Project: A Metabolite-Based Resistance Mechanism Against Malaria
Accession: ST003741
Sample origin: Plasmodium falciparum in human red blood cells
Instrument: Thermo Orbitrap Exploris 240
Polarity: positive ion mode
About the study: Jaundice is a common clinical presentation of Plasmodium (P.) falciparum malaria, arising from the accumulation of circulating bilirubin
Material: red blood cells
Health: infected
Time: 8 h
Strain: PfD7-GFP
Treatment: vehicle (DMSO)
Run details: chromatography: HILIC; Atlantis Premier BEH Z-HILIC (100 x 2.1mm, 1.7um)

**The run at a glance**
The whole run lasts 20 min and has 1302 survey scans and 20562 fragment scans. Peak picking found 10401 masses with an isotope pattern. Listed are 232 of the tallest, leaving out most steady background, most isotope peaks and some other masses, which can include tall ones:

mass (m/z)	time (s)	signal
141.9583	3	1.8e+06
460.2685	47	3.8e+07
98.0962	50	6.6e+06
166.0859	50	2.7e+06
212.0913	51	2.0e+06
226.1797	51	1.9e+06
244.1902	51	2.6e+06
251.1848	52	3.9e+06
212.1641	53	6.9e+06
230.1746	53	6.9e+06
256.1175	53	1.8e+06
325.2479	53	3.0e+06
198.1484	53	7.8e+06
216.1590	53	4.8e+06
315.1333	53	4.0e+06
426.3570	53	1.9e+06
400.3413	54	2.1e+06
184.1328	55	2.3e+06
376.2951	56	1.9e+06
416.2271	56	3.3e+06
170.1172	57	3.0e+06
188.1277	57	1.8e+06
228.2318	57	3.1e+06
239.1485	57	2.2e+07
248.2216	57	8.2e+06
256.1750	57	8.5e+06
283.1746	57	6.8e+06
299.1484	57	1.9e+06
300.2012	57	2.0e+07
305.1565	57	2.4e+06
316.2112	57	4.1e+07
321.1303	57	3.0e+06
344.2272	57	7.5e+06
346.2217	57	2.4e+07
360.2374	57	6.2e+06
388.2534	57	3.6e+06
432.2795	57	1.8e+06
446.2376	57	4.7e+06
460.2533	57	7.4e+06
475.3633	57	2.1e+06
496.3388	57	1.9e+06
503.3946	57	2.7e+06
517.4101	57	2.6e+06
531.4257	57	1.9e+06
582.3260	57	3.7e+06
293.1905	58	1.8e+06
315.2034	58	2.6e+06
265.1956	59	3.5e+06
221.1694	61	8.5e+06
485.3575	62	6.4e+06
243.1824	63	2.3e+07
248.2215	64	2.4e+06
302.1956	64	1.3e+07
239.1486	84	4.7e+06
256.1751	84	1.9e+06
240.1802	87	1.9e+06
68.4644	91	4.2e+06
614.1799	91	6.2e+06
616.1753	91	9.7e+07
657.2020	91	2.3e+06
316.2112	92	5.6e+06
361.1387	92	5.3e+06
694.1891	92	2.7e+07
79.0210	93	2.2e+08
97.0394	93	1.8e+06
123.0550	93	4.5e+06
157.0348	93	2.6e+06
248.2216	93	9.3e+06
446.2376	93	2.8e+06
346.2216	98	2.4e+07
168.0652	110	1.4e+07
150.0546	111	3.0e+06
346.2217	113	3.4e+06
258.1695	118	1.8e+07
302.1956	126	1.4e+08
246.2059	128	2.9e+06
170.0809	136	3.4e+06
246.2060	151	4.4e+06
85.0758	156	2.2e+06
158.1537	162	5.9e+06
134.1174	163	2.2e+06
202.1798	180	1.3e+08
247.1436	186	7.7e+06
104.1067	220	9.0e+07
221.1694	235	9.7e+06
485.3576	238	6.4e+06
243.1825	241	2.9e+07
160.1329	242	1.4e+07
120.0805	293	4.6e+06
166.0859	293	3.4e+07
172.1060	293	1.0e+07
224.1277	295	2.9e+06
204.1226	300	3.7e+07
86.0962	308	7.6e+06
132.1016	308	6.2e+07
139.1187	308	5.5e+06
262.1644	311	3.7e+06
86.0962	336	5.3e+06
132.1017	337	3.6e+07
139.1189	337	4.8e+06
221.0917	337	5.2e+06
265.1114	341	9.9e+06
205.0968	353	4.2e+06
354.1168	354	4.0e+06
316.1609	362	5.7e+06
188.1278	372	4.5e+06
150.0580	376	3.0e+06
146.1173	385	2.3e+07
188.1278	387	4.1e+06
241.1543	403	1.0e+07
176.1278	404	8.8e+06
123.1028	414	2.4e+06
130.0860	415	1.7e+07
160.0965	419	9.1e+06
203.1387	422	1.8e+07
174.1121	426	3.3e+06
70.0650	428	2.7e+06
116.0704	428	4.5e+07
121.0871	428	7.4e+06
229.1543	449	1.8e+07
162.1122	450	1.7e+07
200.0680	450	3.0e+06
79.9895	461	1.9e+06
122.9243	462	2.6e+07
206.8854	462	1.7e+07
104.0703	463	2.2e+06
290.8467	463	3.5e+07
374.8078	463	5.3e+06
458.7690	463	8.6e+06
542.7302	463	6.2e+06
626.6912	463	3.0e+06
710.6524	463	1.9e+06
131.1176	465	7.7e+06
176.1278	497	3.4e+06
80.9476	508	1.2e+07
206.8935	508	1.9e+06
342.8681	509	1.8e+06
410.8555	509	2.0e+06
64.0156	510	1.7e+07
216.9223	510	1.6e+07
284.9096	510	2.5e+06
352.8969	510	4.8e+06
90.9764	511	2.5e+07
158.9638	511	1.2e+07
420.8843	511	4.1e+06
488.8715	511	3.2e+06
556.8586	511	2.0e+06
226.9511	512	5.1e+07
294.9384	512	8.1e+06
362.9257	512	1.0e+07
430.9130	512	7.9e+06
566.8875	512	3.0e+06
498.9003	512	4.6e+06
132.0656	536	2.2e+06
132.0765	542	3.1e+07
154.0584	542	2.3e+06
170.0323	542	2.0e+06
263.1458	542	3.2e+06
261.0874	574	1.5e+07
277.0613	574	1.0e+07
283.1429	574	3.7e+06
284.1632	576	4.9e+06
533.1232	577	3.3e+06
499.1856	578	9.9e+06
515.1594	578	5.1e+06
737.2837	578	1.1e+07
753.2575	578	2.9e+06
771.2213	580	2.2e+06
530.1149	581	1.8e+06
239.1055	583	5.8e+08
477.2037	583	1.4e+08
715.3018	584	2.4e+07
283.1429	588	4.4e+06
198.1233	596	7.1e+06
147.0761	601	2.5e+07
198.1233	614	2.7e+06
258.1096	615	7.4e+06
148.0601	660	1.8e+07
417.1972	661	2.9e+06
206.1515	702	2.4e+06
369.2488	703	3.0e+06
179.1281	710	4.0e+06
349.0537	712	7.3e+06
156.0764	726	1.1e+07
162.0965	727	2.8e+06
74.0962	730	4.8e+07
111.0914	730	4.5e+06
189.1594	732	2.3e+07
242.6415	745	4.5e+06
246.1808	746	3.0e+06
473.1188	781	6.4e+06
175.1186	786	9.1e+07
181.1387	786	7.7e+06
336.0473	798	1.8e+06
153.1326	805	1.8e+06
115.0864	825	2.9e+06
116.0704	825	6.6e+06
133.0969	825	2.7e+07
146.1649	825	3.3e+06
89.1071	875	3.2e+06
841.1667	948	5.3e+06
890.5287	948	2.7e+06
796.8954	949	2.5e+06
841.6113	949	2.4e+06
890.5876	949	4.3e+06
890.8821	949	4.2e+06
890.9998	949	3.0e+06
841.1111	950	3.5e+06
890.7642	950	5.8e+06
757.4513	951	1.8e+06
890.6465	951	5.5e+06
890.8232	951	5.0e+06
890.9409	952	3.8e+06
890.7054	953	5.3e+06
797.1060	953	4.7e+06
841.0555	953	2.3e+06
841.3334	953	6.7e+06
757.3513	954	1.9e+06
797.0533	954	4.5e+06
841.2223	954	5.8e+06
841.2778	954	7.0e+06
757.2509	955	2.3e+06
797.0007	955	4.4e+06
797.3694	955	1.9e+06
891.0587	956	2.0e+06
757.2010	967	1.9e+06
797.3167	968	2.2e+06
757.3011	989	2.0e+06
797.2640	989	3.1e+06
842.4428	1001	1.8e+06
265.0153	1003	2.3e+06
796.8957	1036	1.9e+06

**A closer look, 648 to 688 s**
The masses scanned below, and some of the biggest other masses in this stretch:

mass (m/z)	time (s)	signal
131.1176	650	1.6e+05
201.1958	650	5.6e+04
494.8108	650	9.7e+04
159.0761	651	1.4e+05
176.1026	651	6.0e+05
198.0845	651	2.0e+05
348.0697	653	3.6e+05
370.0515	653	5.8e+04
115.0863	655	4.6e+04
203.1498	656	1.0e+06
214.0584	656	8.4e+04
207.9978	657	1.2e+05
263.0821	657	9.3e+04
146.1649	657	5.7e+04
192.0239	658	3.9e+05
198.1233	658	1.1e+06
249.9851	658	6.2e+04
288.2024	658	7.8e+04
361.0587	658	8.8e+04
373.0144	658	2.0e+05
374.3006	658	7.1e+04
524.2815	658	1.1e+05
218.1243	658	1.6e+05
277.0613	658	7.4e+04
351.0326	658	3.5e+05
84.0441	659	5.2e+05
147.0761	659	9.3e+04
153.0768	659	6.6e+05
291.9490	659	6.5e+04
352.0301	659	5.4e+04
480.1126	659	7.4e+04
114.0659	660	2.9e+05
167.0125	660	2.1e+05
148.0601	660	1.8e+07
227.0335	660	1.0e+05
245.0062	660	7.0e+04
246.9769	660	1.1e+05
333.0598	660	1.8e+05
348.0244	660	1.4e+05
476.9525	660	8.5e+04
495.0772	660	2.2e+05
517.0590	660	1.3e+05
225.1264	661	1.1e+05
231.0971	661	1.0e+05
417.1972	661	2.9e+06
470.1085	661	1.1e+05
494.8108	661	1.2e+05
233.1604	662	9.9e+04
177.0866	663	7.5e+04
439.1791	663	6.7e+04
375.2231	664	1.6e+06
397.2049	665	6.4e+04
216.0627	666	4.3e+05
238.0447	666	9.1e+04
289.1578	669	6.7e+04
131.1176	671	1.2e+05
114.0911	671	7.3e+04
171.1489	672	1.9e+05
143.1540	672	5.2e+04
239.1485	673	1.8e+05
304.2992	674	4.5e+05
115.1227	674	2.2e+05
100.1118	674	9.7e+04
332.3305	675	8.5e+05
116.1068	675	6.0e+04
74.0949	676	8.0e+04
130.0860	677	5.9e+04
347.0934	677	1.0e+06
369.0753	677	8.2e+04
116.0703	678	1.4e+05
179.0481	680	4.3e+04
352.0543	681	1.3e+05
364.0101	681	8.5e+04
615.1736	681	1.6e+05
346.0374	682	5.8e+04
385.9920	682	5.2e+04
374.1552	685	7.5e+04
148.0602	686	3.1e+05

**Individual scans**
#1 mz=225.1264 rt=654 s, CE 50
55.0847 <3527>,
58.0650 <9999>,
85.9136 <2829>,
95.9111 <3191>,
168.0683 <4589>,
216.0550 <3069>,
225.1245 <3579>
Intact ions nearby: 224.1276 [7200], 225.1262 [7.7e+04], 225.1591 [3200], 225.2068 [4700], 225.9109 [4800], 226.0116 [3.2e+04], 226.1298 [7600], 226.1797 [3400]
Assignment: Composition C8H21N2O3S+; not identified further. This scan alone may not settle the call.
Peak formulas, by exact mass:
225.1245 C8H21N2O3S+ precursor
168.0683 C5H14NO3S+ (C3H7N lost)
58.0650 C3H8N+

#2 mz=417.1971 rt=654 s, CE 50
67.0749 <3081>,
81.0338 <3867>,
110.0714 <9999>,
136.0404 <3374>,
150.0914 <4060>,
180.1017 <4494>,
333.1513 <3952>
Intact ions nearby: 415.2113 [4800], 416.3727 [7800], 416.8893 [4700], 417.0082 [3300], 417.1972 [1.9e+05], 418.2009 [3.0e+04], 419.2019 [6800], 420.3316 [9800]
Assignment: Likely formula C17H28N4O8 ([M+H]+, ion C17H29N4O8+). Class: Carboxylic acids and derivatives. This scan alone may not settle the call.
Candidates for C17H28N4O8 [M+H]+, with the chance of each:
CC(C)C(NCC1(O)OCC(O)C(O)C1O)C(=O)NC(Cc1cnc[nH]1)C(=O)O 7%
CC(C)C(NCC(=O)C(O)C(O)C(O)CO)C(=O)NC(Cc1cnc[nH]1)C(=O)O (in silico) 6%
CC(C)C(NCC1(O)OC(CO)C(O)C1O)C(=O)NC(Cc1cnc[nH]1)C(=O)O 5%
not listed 82%
Peak formulas, by exact mass:
180.1017 C10H14NO2+
150.0914 C9H12NO+
110.0714 C5H8N3+
81.0338 C5H5O+

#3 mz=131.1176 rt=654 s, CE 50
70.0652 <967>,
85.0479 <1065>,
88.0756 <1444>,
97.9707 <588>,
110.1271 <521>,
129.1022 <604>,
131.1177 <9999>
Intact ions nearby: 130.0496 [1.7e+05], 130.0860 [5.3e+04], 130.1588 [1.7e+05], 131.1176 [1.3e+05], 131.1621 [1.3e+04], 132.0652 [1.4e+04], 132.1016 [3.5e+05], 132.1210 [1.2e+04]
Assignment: Tentative composition C6H15N2O+. May be an in-source fragment.

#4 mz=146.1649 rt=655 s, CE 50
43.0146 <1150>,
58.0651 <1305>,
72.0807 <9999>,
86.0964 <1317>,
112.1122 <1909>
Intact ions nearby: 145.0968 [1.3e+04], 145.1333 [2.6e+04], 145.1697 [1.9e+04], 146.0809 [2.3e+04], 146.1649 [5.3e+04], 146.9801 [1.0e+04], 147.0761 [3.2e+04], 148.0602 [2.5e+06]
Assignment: Likely spermidine, NCCCCNCCCN or a close isomer (C7H19N3, [M+H]+). Class: Organonitrogen compounds. The spectrum may be mixed.
Candidates for C7H19N3 [M+H]+, with the chance of each:
spermidine, NCCCCNCCCN 48%
not listed 52%
Peak formulas, by exact mass:
86.0964 C5H12N+ (C2H8N2 lost)
72.0807 C4H10N+ (C3H10N2 lost)
58.0651 C3H8N+ (C4H12N2 lost)

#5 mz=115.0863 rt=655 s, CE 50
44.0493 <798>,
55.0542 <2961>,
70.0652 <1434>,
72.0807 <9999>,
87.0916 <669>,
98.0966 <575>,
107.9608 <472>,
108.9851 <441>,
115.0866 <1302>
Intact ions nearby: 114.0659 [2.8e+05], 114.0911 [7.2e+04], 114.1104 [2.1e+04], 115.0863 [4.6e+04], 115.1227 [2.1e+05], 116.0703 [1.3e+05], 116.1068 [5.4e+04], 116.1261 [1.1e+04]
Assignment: Likely formula C5H10N2O ([M+H]+, ion C5H11N2O+). The spectrum may be mixed.
Peak formulas, by exact mass:
115.0866 C5H11N2O+ precursor
87.0916 C4H11N2+ (CO lost)
72.0807 C4H10N+ (HNCO lost)
70.0652 C4H8N+ (CH3NO lost)
55.0542 C4H7+ (CH4N2O lost)
44.0493 C2H6N+ (C3H5NO lost)

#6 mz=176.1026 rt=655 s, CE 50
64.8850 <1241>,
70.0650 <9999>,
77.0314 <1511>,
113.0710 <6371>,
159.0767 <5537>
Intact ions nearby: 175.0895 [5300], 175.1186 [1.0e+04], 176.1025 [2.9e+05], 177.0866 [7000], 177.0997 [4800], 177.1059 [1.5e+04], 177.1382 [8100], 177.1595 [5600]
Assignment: Likely Citrulline, NC(=O)NCCCC(N)C(=O)O (C6H13N3O3, [M+H]+). Class: Carboxylic acids and derivatives.
Candidates for C6H13N3O3 [M+H]+, with the chance of each:
Citrulline, NC(=O)NCCCC(N)C(=O)O 80%
not listed 20%
Peak formulas, by exact mass:
159.0767 C6H11N2O3+ (NH3 lost)
113.0710 C5H9N2O+ (CH5NO2 lost)
70.0650 C4H8N+

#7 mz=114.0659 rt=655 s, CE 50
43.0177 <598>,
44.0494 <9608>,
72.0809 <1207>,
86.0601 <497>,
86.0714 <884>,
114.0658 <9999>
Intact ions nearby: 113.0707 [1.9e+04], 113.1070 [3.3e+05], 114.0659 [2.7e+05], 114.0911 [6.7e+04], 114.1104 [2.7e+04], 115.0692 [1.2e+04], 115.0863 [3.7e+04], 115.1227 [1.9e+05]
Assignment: Likely Creatinine, CN1CC(=O)NC1=N (C4H7N3O, [M+H]+). Class: Carboxylic acids and derivatives.
Candidates for C4H7N3O [M+H]+, with the chance of each:
Creatinine, CN1CC(=O)NC1=N 87%
not listed 13%
Peak formulas, by exact mass:
114.0658 C4H8N3O+ precursor
86.0714 C3H8N3+ (CO lost)
44.0494 C2H6N+ (C2H2N2O lost)
43.0177 C2H3O+ (C2H5N3 lost)

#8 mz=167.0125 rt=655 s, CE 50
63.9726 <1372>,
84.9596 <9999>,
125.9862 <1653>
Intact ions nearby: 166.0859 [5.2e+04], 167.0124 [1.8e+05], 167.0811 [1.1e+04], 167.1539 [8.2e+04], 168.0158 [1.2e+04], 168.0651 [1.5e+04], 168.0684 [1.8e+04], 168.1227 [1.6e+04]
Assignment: Likely inorganic or metal-containing ion. This scan alone may not settle the call.

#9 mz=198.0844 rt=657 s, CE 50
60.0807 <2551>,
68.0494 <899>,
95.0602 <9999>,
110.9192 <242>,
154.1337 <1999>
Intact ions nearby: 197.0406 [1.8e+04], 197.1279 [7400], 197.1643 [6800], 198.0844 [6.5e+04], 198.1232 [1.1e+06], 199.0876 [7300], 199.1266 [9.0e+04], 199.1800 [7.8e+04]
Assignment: Comes out with scan 6, and together they fit one molecule, C6H13N3O3, as [M+H]+ there and [M+Na]+ here. Likely Citrulline, NC(=O)NCCCC(N)C(=O)O (C6H13N3O3, [M+Na]+). Class: Carboxylic acids and derivatives. Another ion of the same compound would help confirm this. The spectrum may be mixed.
Peak formulas, by exact mass:
95.0602 C5H7N2+
68.0494 C4H6N+
60.0807 C3H10N+

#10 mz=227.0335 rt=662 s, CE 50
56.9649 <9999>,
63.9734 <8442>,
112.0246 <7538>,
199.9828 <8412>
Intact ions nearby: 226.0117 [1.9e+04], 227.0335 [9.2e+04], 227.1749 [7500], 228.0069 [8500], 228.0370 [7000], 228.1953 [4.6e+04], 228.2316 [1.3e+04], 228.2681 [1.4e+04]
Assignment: Likely inorganic or metal-containing ion.

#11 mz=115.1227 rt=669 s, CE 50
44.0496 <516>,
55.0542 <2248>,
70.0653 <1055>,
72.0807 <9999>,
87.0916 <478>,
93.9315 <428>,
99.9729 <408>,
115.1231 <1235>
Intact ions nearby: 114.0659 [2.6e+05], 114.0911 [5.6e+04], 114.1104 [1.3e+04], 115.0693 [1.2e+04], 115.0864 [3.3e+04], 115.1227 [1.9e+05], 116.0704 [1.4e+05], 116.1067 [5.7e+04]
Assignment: Likely formula C6H14N2 ([M+H]+, ion C6H15N2+).
Candidates for C6H14N2 [M+H]+, with the chance of each:
2,4,5-trimethylimidazolidine, CC1NC(C)C(C)N1 5%
2-methyl-1,3-diazepane, CC1NCCCCN1 4%
N'-ethenylbutane-1,4-diamine, C=CNCCCCN 4%
2-(aziridin-1-yl)-2-methylpropan-1-amine, CC(C)(CN)N1CC1 3%
not listed 84%
Peak formulas, by exact mass:
115.1231 C6H15N2+ precursor
87.0916 C4H11N2+ (C2H4 lost)
72.0807 C4H10N+ (C2H5N lost)
70.0653 C4H8N+ (C2H7N lost)
55.0542 C4H7+ (C2H8N2 lost)
44.0496 C2H6N+ (C4H9N lost)

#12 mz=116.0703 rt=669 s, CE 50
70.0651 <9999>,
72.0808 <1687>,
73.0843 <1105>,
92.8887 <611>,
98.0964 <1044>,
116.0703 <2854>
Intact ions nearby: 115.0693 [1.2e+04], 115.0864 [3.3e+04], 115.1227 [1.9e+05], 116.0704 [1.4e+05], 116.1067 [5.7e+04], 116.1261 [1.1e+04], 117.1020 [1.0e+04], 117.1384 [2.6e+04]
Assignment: [M+H]+ of C5H9NO2: Proline, O=C(O)C1CCCN1. Class: Carboxylic acids and derivatives.
Candidates for C5H9NO2 [M+H]+, with the chance of each:
Proline, O=C(O)C1CCCN1 95%
not listed 5%
Peak formulas, by exact mass:
116.0703 C5H10NO2+ precursor
72.0808 C4H10N+ (CO2 lost)
70.0651 C4H8N+ pyrrolinium (proline/pyrrolidine immonium)

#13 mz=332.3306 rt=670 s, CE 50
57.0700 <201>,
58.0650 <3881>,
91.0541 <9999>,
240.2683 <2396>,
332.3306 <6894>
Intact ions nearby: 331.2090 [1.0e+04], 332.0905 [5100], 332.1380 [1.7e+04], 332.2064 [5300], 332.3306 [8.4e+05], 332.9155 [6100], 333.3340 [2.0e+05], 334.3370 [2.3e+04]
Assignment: Composition C23H42N+; not identified further. Class: Benzene and substituted derivatives.
Peak formulas, by exact mass:
332.3306 C23H42N+ precursor
240.2683 C16H34N+ (C7H8 lost)
91.0541 C7H7+
58.0650 C3H8N+

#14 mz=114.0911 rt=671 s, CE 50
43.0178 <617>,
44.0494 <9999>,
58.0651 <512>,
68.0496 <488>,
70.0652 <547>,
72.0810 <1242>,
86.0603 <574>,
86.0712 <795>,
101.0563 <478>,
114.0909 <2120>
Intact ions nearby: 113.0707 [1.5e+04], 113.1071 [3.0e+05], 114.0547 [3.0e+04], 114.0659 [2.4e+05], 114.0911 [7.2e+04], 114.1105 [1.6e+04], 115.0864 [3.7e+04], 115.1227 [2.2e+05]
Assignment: Composition C6H12NO+; not identified further.
Peak formulas, by exact mass:
114.0909 C6H12NO+ precursor
86.0603 C4H8NO+ (C2H4 lost)
72.0810 C4H10N+ (C2H2O lost)
70.0652 C4H8N+ (C2H4O lost)
68.0496 C4H6N+ (C2H6O lost)
58.0651 C3H8N+ (C3H4O lost)
44.0494 C2H6N+ (C4H6O lost)
43.0178 C2H3O+ (C4H9N lost)

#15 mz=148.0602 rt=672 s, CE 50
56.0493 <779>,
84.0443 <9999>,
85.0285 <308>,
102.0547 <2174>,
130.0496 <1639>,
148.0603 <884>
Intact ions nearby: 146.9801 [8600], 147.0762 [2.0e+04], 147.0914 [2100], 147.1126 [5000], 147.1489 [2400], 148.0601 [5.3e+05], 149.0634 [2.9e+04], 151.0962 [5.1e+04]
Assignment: C5H9NO4, seen as [M+H]+. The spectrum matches glutamic acid, NC(CCC(=O)O)C(=O)O (MSI level 2). (Organic acids and derivatives / Carboxylic acids and derivatives).
Peak formulas, by exact mass:
148.0603 C5H10NO4+ precursor
130.0496 C5H8NO3+ (H2O lost)
102.0547 C4H8NO2+ (CH2O2 lost)
85.0285 C4H5O2+ (CH5NO2 lost)
84.0443 C4H6NO+ (CH2O2 + H2O lost)
56.0493 C3H6N+ (C2H4O4 lost)

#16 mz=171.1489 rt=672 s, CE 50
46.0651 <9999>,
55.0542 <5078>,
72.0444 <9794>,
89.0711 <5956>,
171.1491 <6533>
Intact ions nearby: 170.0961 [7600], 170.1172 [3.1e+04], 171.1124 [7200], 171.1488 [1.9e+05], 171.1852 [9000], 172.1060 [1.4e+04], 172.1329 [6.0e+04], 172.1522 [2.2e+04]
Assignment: Likely formula C9H18N2O ([M+H]+, ion C9H19N2O+). Class: Organic carbonic acids and derivatives.
Candidates for C9H18N2O [M+H]+, with the chance of each:
3-Cyclohexyl-1,1-dimethylurea, CN(C)C(=O)NC1CCCCC1 31%
not listed 69%
Peak formulas, by exact mass:
171.1491 C9H19N2O+ precursor
89.0711 C3H9N2O+ (C6H10 lost)
72.0444 C3H6NO+ (C6H13N lost)
55.0542 C4H7+
46.0651 C2H8N+

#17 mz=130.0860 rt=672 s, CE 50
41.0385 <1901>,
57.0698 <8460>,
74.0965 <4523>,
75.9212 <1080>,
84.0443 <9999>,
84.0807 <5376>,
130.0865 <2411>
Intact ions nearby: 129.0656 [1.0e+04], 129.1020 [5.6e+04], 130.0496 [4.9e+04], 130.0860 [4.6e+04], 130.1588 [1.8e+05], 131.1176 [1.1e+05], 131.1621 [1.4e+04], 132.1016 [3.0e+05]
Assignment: Likely formula C6H11NO2 ([M+H]+, ion C6H12NO2+).
Candidates for C6H11NO2 [M+H]+, with the chance of each:
Pipecolic acid, O=C(O)C1CCCCN1 20%
cycloleucine, NC1(C(=O)O)CCCC1 4%
2-imino-3-methylpentanoic acid, CCC(C)C(=N)C(=O)O 4%
N-(2-methylpropyl)-2-oxoacetamide, CC(C)CNC(=O)C=O 3%
not listed 69%
Peak formulas, by exact mass:
130.0865 C6H12NO2+ precursor
84.0807 C5H10N+ (CH2O2 lost)
84.0443 C4H6NO+ (C2H6O lost)
74.0965 C4H12N+ (C2O2 lost)
57.0698 C4H9+ (C2H3NO2 lost)
41.0385 C3H5+ (C3H7NO2 lost)

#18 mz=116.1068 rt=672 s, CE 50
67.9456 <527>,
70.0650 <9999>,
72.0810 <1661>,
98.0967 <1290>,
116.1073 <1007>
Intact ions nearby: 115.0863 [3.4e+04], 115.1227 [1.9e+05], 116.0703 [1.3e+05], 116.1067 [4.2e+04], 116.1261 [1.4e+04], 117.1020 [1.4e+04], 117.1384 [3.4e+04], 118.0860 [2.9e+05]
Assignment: Composition C6H14NO+; not identified further.
Peak formulas, by exact mass:
116.1073 C6H14NO+ precursor
98.0967 C6H12N+ (H2O lost)
72.0810 C4H10N+ (C2H4O lost)
70.0650 C4H8N+ (C2H6O lost)

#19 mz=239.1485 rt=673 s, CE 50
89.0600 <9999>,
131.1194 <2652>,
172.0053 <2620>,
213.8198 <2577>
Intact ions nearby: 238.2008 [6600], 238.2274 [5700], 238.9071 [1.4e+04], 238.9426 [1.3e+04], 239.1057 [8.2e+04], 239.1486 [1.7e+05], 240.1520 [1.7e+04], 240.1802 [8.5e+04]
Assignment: Composition C10H23O6+; not identified further.
Candidates for C10H22O6 [M+H]+, with the chance of each:
pentaethylene glycol, OCCOCCOCCOCCOCCO 46%
not listed 54%
Peak formulas, by exact mass:
89.0600 C4H9O2+

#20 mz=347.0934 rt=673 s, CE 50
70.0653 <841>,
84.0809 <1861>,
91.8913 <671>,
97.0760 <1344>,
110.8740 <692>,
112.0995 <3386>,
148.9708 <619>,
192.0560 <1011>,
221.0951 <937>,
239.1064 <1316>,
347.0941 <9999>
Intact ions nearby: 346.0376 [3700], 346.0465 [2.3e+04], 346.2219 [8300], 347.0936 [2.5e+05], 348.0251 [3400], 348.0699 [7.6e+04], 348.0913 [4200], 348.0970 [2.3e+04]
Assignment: Likely formula C10H22N2O7S2 ([M+H]+, ion C10H23N2O7S2+). Class: Diazinanes.
Candidates for C10H22N2O7S2 [M+H]+, with the chance of each:
O=S(=O)(O)CCOCCN1CCN(CCS(=O)(=O)O)CC1 (in silico) 21%
O=S(=O)(O)CCOS(=O)(=O)CCN1CCN(CCO)CC1 5%
not listed 74%
Peak formulas, by exact mass:
347.0941 C10H23N2O7S2+ precursor
239.1064 C8H19N2O4S+
221.0951 C8H17N2O3S+
97.0760 C5H9N2+
84.0809 C5H10N+
70.0653 C4H8N+

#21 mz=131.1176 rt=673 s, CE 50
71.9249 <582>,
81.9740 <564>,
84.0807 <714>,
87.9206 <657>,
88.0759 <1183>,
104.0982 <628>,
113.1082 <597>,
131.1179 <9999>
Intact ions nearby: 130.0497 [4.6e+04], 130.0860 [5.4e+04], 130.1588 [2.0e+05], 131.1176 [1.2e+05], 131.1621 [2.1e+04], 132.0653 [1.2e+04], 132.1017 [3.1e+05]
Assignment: Composition C6H15N2O+; not identified further.
Candidates for C6H14N2O [M+H]+, with the chance of each:
1-Piperazineethanol, OCCN1CCNCC1 28%
CC1NCCNCC1O (in silico) 3%
not listed 69%
Peak formulas, by exact mass:
131.1179 C6H15N2O+ precursor
113.1082 C6H13N2+ (H2O lost)
88.0759 C4H10NO+ (C2H5N lost)
84.0807 C5H10N+ (CH5NO lost)

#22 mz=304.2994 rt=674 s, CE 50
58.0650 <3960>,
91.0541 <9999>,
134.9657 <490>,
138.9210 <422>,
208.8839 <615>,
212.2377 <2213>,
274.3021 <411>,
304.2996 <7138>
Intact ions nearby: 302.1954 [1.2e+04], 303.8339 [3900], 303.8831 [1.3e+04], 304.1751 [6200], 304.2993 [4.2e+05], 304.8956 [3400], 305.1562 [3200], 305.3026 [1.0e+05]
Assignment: Composition C21H38N+; not identified further. Class: Benzene and substituted derivatives.
Peak formulas, by exact mass:
304.2996 C21H38N+ precursor
212.2377 C14H30N+ (C7H8 lost)
91.0541 C7H7+
58.0650 C3H8N+

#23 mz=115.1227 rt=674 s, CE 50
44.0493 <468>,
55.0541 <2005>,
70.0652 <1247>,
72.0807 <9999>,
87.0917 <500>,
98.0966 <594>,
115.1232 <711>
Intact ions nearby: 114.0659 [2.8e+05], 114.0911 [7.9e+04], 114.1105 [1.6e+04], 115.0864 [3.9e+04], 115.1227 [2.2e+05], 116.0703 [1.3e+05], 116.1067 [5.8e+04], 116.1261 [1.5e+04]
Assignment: Likely formula C6H14N2 ([M+H]+, ion C6H15N2+).
Candidates for C6H14N2 [M+H]+, with the chance of each:
2,4,5-trimethylimidazolidine, CC1NC(C)C(C)N1 5%
2-methyl-1,3-diazepane, CC1NCCCCN1 4%
N'-ethenylbutane-1,4-diamine, C=CNCCCCN 4%
2-(aziridin-1-yl)-2-methylpropan-1-amine, CC(C)(CN)N1CC1 3%
not listed 84%
Peak formulas, by exact mass:
115.1232 C6H15N2+ precursor
98.0966 C6H12N+ (NH3 lost)
87.0917 C4H11N2+ (C2H4 lost)
72.0807 C4H10N+ (C2H5N lost)
70.0652 C4H8N+ (C2H7N lost)
55.0541 C4H7+ (C2H8N2 lost)
44.0493 C2H6N+ (C4H9N lost)

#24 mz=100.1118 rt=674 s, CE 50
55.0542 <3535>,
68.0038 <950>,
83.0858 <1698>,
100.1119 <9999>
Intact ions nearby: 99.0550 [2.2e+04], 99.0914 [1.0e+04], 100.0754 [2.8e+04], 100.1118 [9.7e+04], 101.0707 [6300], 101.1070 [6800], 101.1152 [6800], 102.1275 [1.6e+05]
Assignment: Composition C6H14N+; not identified further.
Peak formulas, by exact mass:
100.1119 C6H14N+ precursor
83.0858 C6H11+ (NH3 lost)
55.0542 C4H7+ (C2H7N lost)

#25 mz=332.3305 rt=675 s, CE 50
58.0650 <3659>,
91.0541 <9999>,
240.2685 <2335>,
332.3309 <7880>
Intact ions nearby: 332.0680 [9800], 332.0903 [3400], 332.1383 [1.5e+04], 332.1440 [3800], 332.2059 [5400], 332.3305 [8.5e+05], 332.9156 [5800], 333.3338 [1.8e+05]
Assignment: Benzyl-dimethyl-tetradecylammonium, CCCCCCCCCCCCCC[N+](C)(C)Cc1ccccc1 or a close isomer (C23H42N, [M]+). Class: Benzene and substituted derivatives.
Peak formulas, by exact mass:
332.3309 C23H42N+ precursor
240.2685 C16H34N+ (C7H8 lost)
91.0541 C7H7+
58.0650 C3H8N+

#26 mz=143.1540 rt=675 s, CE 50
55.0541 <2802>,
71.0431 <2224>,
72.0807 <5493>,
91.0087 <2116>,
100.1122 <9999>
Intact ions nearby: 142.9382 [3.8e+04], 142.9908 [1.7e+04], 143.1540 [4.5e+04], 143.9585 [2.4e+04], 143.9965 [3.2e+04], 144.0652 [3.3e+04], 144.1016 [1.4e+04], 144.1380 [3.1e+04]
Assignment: Composition C8H19N2+; not identified further.
Peak formulas, by exact mass:
100.1122 C6H14N+ (C2H5N lost)
72.0807 C4H10N+ (C4H9N lost)
55.0541 C4H7+ (C4H12N2 lost)

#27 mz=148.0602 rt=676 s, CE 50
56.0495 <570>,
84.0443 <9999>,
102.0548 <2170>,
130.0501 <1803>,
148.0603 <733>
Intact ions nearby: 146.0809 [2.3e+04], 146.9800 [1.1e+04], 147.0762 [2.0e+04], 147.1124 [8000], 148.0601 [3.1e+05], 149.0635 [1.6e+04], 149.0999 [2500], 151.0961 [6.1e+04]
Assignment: [M+H]+ of C5H9NO4: glutamic acid, NC(CCC(=O)O)C(=O)O. Class: Carboxylic acids and derivatives.
Candidates for C5H9NO4 [M+H]+, with the chance of each:
glutamic acid, NC(CCC(=O)O)C(=O)O 94%
not listed 6%
Peak formulas, by exact mass:
148.0603 C5H10NO4+ precursor
130.0501 C5H8NO3+ (H2O lost)
102.0548 C4H8NO2+ (CH2O2 lost)
84.0443 C4H6NO+ (CH2O2 + H2O lost)
56.0495 C3H6N+ (C2H4O4 lost)

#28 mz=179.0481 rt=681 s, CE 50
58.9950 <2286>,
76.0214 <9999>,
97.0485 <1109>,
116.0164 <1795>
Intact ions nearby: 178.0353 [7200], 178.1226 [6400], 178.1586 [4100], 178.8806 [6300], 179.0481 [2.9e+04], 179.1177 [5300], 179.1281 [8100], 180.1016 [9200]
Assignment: Likely Cys-gly, NC(CS)C(=O)NCC(=O)O or a close isomer (C5H10N2O3S, [M+H]+). Class: Carboxylic acids and derivatives.
Peak formulas, by exact mass:
116.0164 C4H6NOS+ (CH5NO2 lost)
76.0214 C2H6NS+
58.9950 C2H3S+

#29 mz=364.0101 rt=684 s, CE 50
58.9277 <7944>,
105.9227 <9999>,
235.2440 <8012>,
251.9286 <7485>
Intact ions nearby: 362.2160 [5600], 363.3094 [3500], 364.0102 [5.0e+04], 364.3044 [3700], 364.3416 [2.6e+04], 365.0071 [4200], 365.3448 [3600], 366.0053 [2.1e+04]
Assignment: Likely inorganic or metal-containing ion.

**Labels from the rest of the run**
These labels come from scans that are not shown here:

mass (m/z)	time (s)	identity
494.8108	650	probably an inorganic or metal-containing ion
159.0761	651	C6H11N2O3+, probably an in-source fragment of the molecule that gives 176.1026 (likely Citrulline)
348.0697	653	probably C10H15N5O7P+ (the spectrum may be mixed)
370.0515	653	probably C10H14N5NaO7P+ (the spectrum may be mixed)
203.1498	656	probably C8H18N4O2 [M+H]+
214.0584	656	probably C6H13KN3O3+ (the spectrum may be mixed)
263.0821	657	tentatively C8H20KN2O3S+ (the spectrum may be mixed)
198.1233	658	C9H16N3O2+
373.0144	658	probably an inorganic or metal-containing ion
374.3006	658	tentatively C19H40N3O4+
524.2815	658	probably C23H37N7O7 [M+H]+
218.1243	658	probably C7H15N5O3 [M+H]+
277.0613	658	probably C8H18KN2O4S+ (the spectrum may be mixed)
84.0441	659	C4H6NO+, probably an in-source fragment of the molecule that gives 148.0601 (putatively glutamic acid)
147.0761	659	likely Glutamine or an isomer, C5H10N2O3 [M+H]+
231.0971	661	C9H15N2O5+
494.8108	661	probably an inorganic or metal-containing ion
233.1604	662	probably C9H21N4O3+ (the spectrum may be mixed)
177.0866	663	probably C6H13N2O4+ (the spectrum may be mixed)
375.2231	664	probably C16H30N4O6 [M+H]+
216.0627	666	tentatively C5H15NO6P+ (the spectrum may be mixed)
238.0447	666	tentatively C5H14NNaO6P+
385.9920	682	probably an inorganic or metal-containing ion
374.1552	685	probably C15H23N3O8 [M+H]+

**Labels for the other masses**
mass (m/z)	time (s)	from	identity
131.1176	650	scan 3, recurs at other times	tentatively C6H15N2O+ (perhaps background, or a peak's tail)
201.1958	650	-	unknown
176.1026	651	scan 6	likely Citrulline, C6H13N3O3 [M+H]+
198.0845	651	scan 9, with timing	probably [M+Na]+ of the molecule that gives 176.1026 (likely Citrulline)
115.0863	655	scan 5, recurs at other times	probably C5H10N2O [M+H]+ (the spectrum may be mixed) (perhaps background, or a peak's tail)
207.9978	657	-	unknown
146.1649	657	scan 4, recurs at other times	likely spermidine or an isomer, C7H19N3 [M+H]+ (the spectrum may be mixed) (perhaps background, or a peak's tail)
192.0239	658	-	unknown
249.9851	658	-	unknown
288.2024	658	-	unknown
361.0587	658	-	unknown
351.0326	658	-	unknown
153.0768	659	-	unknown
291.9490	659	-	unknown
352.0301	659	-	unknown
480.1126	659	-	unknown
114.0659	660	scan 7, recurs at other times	likely Creatinine, C4H7N3O [M+H]+ (perhaps background, or a peak's tail)
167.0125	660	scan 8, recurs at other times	probably an inorganic or metal-containing ion (perhaps background, or a peak's tail)
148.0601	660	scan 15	putatively glutamic acid, C5H9NO4 [M+H]+
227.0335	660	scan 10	probably an inorganic or metal-containing ion
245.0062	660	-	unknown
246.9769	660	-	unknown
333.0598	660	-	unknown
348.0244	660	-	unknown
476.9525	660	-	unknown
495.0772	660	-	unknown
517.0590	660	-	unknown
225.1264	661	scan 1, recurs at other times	probably C8H21N2O3S+ (perhaps background, or a peak's tail)
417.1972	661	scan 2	probably C17H28N4O8 [M+H]+
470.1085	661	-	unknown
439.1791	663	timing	probably [M+Na]+ of the molecule that gives 417.1972 (C17H28N4O8)
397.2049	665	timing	probably [M+Na]+ of the molecule that gives 375.2231 (C16H30N4O6)
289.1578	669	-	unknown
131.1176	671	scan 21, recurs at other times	C6H15N2O+ (perhaps background, or a peak's tail)
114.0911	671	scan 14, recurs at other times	C6H12NO+ (perhaps background, or a peak's tail)
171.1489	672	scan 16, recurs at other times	probably C9H18N2O [M+H]+ (perhaps background, or a peak's tail)
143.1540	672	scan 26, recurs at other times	C8H19N2+ (perhaps background, or a peak's tail)
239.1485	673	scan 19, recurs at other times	C10H23O6+ (perhaps background, or a peak's tail)
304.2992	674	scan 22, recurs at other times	C21H38N+ (perhaps background, or a peak's tail)
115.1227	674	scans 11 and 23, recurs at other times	probably C6H14N2 [M+H]+ (perhaps background, or a peak's tail)
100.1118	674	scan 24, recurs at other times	C6H14N+ (perhaps background, or a peak's tail)
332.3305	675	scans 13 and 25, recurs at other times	Benzyl-dimethyl-tetradecylammonium or an isomer, C23H42N [M]+, usually a lab contaminant (perhaps background, or a peak's tail)
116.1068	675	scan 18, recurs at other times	C6H14NO+ (perhaps background, or a peak's tail)
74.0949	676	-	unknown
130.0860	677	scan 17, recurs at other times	probably C6H11NO2 [M+H]+ (perhaps background, or a peak's tail)
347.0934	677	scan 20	probably C10H22N2O7S2 [M+H]+
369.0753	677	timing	probably [M+Na]+ of the molecule that gives 347.0934 (C10H22N2O7S2)
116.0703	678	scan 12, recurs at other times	Proline, C5H9NO2 [M+H]+ (perhaps background, or a peak's tail)
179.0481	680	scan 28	likely Cys-gly or an isomer, C5H10N2O3S [M+H]+
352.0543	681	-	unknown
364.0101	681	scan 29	probably an inorganic or metal-containing ion
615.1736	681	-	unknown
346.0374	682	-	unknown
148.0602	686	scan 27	glutamic acid, C5H9NO4 [M+H]+

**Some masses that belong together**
- At 651 s, 3 masses probably come from one molecule, likely Citrulline (C6H13N3O3): 176.1026 [M+H]+, 198.0845 [M+Na]+ and 159.0761 fragment.
- At 660 s, 2 masses probably come from one molecule, putatively glutamic acid (C5H9NO4): 148.0601 [M+H]+ and 84.0441 fragment.
- At 661 s, 2 masses probably come from one molecule, C17H28N4O8: 417.1972 [M+H]+ and 439.1791 [M+Na]+.
- At 664 s, 2 masses probably come from one molecule, C16H30N4O6: 375.2231 [M+H]+ and 397.2049 [M+Na]+.
- At 677 s, 2 masses probably come from one molecule, C10H22N2O7S2: 347.0934 [M+H]+ and 369.0753 [M+Na]+.